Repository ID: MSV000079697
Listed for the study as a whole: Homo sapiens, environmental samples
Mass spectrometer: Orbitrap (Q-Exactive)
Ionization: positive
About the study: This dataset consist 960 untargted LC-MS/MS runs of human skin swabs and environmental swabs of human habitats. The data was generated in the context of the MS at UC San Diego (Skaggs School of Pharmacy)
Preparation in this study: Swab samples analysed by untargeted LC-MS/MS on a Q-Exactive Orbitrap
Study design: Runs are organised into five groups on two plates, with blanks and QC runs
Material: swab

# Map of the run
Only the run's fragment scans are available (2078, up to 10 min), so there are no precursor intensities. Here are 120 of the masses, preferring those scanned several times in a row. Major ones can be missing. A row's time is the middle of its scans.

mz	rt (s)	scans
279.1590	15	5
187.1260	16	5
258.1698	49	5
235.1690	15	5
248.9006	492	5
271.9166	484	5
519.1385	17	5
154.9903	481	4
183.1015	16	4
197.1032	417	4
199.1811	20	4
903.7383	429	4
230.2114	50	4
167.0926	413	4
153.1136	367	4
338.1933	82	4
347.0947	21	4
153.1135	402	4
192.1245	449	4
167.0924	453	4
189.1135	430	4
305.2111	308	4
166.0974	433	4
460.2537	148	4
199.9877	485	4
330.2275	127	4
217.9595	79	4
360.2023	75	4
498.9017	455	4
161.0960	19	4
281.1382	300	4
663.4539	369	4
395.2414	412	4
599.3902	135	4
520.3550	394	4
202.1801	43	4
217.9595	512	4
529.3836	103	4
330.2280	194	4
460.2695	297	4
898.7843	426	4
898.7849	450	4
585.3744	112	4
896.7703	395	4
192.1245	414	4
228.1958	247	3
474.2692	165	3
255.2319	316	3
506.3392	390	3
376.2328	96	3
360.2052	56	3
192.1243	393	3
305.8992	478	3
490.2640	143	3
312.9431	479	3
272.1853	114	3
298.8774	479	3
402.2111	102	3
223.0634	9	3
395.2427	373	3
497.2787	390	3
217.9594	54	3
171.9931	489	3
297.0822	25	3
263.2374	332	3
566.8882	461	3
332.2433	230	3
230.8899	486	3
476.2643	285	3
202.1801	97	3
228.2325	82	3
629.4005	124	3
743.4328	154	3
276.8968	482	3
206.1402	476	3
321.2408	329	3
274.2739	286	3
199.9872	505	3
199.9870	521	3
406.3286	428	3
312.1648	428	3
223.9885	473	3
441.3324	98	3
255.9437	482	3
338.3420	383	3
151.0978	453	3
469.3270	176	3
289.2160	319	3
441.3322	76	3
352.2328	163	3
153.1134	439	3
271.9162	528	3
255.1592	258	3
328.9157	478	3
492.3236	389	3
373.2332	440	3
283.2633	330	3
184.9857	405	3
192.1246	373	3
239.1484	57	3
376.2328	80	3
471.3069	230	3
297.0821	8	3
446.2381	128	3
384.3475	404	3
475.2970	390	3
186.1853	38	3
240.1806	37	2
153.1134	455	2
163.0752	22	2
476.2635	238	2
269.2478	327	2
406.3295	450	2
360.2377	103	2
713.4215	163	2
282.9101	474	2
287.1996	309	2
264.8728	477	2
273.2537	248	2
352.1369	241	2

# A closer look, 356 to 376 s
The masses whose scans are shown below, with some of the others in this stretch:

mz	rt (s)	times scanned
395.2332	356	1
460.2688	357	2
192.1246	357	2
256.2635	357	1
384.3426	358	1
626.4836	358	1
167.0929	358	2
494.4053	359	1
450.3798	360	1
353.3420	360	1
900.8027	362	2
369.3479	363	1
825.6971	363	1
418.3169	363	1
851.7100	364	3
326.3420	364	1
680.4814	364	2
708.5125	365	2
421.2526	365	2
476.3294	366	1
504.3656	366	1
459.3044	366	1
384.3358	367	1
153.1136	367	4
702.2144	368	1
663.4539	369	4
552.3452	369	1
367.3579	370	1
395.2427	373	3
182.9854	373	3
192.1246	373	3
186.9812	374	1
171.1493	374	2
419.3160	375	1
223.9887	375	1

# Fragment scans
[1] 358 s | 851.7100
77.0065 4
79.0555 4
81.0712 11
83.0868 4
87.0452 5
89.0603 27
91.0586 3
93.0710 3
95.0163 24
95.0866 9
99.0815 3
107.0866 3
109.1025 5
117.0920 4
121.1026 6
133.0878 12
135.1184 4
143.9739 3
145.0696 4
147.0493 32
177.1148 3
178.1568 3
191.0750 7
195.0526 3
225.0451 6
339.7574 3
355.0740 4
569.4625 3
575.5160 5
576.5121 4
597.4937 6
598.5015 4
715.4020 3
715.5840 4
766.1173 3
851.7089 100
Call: The ion is C53H96NaO6+. A better scan would help confirm this.

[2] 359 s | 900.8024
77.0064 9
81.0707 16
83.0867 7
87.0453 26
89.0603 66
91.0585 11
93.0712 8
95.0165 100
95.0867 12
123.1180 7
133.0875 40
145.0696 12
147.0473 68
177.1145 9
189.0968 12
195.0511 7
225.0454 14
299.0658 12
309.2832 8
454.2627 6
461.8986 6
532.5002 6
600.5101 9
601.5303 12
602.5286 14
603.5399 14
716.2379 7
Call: Assigned product ions: 603.5399 C39H71O4+, 87.0453 C4H7O2+, 81.0707 C6H9+. Best ion formula, uncertain: C57H106NO6+. Some main peaks are unassigned, so the spectrum may be mixed.

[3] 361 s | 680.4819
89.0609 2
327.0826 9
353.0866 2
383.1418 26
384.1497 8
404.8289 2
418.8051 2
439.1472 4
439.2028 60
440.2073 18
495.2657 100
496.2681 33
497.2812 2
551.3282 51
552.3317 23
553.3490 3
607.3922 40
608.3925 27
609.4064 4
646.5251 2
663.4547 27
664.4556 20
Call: Likely Tris(2,4-di-tert-butylphenyl)phosphate, CC(C)(C)c1ccc(OP(=O)(Oc2ccc(C(C)(C)C)cc2C(C)(C)C)Oc2ccc(C(C)(C)C)cc2C(C)(C)C)c(C(C)(C)C)c1 (C42H63O4P, [M+NH4]+). Estimated probability 0.85. Likely class: Organic phosphoric acids and derivatives.
Chance of each structure for C42H63O4P [M+NH4]+:
0.85 Tris(2,4-di-tert-butylphenyl)phosphate, CC(C)(C)c1ccc(OP(=O)(Oc2ccc(C(C)(C)C)cc2C(C)(C)C)Oc2ccc(C(C)(C)C)cc2C(C)(C)C)c(C(C)(C)C)c1
0.15 other

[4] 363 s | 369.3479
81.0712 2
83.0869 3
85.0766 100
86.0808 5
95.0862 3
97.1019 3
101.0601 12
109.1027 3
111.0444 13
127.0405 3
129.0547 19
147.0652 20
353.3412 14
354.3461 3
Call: Assigned ions: 111.0444 C6H7O2+, 101.0601 C5H9O2+, 85.0766 C4H9N2+. Best ion formula, uncertain: C22H45N2O2+. Estimated probability 0.62.
Chance of each structure for C22H44N2O2 [M+H]+:
0.17 CCCCCCCCCCCCCCCCCC(=O)NCCCC(N)=O (in silico)
0.83 other

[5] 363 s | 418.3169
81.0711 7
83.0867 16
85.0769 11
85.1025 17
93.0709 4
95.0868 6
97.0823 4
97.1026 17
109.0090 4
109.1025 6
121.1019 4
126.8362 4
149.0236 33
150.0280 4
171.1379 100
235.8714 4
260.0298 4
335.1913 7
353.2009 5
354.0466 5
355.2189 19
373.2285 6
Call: Low-mass fragments fit 85.0769 C4H9N2+, 83.0867 C6H11+. No formula scored well. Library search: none.

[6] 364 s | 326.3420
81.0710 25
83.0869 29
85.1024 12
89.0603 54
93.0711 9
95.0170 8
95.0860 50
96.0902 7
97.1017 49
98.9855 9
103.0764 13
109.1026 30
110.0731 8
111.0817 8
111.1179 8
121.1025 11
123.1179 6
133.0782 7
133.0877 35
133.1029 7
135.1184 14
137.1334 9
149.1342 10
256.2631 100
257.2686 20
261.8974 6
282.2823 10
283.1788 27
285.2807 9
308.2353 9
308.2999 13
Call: Low-mass fragments fit 111.0817 C7H11O+, 103.0764 C5H11O2+, 97.1017 C7H13+, 95.0860 C7H11+, 89.0603 C4H9O2+. Commonly read as 89.0603 (polyethylene glycol unit), though other structures fit. No formula scored well. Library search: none.

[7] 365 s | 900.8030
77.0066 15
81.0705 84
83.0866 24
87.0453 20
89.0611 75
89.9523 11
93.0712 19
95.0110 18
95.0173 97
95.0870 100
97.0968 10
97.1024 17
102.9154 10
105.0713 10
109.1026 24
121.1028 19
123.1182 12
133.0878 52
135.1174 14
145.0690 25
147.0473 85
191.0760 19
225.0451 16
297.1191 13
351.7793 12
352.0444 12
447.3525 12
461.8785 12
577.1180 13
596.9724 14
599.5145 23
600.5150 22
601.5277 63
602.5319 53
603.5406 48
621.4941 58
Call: Assigned product ions: 97.1024 C7H13+, 87.0453 C4H7O2+, 83.0866 C6H11+, 81.0705 C6H9+. The ion is C57H106NO6+.

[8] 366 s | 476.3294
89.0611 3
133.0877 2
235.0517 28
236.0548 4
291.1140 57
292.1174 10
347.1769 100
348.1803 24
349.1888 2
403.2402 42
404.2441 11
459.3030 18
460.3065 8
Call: Neutral losses: NH3 to 459.3030. Assigned ions: 403.2402 C24H36O3P+, 347.1769 C20H28O3P+, 291.1140 C16H20O3P+. Tentatively bis(2,4-ditert-butylphenyl) hydrogen phosphite, CC(C)(C)c1ccc(OP(O)Oc2ccc(C(C)(C)C)cc2C(C)(C)C)c(C(C)(C)C)c1 (C28H43O3P, [M+NH4]+). Estimated probability 0.59. Likely class: Benzene and substituted derivatives.
Chance of each structure for C28H43O3P [M+NH4]+:
0.59 bis(2,4-ditert-butylphenyl) hydrogen phosphite, CC(C)(C)c1ccc(OP(O)Oc2ccc(C(C)(C)C)cc2C(C)(C)C)c(C(C)(C)C)c1
0.41 other

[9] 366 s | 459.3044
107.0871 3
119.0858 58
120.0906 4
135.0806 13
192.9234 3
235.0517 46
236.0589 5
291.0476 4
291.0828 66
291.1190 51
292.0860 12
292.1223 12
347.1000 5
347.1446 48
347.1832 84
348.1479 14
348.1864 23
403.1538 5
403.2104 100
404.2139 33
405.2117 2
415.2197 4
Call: Elutes with scan 8, and the two masses fit one molecule, C28H43O3P, as [M+NH4]+ there and [M+H]+ here. So this ion is probably C28H44O3P+.

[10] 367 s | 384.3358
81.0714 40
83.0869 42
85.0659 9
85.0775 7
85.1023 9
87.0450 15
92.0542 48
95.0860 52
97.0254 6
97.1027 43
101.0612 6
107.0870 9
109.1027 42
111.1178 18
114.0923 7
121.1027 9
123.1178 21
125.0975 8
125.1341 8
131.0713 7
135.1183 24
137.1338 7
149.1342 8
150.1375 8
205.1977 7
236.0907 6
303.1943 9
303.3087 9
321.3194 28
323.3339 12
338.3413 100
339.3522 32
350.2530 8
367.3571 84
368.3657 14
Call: Low-mass fragments fit 111.1178 C8H15+, 95.0860 C7H11+, 87.0450 C4H7O2+, 85.1023 C6H13+, 85.0659 C5H9O+. No formula scored well. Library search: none.

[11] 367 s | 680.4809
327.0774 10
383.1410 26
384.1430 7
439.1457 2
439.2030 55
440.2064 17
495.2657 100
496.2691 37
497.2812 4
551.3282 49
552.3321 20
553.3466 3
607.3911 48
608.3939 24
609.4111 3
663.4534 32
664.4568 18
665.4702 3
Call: Assigned ions: 663.4534 C42H64O4P+, 607.3911 C38H56O4P+, 551.3282 C34H48O4P+, 495.2657 C30H40O4P+, 439.2030 C26H32O4P+, 383.1410 C22H24O4P+. Likely Tris(2,4-di-tert-butylphenyl)phosphate, CC(C)(C)c1ccc(OP(=O)(Oc2ccc(C(C)(C)C)cc2C(C)(C)C)Oc2ccc(C(C)(C)C)cc2C(C)(C)C)c(C(C)(C)C)c1 (C42H63O4P, [M+NH4]+). Estimated probability 0.86.
Chance of each structure for C42H63O4P [M+NH4]+:
0.86 Tris(2,4-di-tert-butylphenyl)phosphate, CC(C)(C)c1ccc(OP(=O)(Oc2ccc(C(C)(C)C)cc2C(C)(C)C)Oc2ccc(C(C)(C)C)cc2C(C)(C)C)c(C(C)(C)C)c1
0.14 other

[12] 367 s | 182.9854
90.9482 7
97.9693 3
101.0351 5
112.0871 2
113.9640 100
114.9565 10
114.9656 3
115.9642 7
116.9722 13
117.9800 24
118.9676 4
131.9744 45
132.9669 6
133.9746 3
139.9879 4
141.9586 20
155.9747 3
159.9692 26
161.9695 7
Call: Reads as inorganic or metal-containing ion. Estimated probability 0.80.

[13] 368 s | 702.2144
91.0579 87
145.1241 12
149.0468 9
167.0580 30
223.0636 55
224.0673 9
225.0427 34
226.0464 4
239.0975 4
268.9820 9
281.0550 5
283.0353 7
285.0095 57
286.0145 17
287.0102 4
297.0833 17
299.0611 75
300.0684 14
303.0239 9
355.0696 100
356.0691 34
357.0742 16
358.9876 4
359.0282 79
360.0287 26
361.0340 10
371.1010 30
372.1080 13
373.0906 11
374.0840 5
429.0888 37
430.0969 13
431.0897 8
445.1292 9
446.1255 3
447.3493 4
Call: Reads as siloxane background ion. Estimated probability 0.95.

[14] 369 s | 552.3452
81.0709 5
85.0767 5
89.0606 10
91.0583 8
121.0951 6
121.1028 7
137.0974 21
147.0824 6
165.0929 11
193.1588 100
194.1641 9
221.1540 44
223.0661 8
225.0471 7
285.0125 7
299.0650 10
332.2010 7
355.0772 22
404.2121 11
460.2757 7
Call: Low-mass fragments fit 137.0974 C9H13O+, 89.0606 C4H9O2+, 85.0767 C4H9N2+, 81.0709 C6H9+. No formula scored well. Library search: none.

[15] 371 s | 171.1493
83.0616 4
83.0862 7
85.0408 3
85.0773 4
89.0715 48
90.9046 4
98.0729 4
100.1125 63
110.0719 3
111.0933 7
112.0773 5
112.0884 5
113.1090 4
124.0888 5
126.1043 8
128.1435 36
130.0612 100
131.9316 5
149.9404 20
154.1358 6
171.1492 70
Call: Neutral losses: HNCO to 128.1435. Assigned ions: 128.1435 C8H18N+, 100.1125 C6H14N+, 89.0715 C3H9N2O+, 83.0862 C6H11+. Best ion formula, uncertain: C9H19N2O+. Estimated probability 0.64.

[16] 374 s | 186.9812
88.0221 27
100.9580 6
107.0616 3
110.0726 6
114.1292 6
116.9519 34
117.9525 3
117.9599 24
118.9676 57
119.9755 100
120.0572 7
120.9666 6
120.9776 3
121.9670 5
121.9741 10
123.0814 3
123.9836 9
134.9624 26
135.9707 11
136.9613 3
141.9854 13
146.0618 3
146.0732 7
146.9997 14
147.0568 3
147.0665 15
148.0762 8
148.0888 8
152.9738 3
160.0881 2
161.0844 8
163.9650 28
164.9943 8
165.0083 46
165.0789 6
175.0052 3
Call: Reads as inorganic or metal-containing ion. A better scan would help confirm this. Estimated probability 0.78.

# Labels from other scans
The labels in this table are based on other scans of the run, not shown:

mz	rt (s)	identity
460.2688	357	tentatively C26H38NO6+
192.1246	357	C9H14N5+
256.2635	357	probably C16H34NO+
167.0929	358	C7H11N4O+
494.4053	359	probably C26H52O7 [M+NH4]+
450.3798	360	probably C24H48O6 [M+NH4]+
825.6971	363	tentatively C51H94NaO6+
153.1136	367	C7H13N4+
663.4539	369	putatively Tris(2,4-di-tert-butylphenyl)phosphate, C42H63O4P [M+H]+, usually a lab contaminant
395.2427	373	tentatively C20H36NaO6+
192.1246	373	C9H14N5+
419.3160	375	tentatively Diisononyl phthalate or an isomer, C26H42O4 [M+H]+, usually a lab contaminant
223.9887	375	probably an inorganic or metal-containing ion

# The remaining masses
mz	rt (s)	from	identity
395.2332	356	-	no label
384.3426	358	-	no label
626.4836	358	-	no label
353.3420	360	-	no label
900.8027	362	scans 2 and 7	tentatively C57H106NO6+ (the spectrum may be mixed)
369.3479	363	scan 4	tentatively C22H45N2O2+
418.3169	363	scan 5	no label
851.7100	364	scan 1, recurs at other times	probably C53H96NaO6+ (perhaps background, or a peak's tail)
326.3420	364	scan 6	no label
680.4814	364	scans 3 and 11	likely Tris(2,4-di-tert-butylphenyl)phosphate, C42H63O4P [M+NH4]+, usually a lab contaminant
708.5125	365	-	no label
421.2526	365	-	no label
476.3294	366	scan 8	tentatively bis(2,4-ditert-butylphenyl) hydrogen phosphite, C28H43O3P [M+NH4]+, usually a lab contaminant
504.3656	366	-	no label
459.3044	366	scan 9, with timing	probably [M+H]+ of the molecule that gives 476.3294 (C28H43O3P), usually a lab contaminant
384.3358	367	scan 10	no label
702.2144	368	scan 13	probably a siloxane background ion
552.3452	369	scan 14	no label
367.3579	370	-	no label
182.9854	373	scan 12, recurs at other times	probably an inorganic or metal-containing ion (perhaps background, or a peak's tail)
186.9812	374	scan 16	probably an inorganic or metal-containing ion
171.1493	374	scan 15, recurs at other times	tentatively C9H19N2O+ (perhaps background, or a peak's tail)

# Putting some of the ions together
- At 366 s, 2 masses probably come from one molecule, tentatively bis(2,4-ditert-butylphenyl) hydrogen phosphite (C28H43O3P), usually a lab contaminant: 476.3294 [M+NH4]+ and 459.3044 [M+H]+.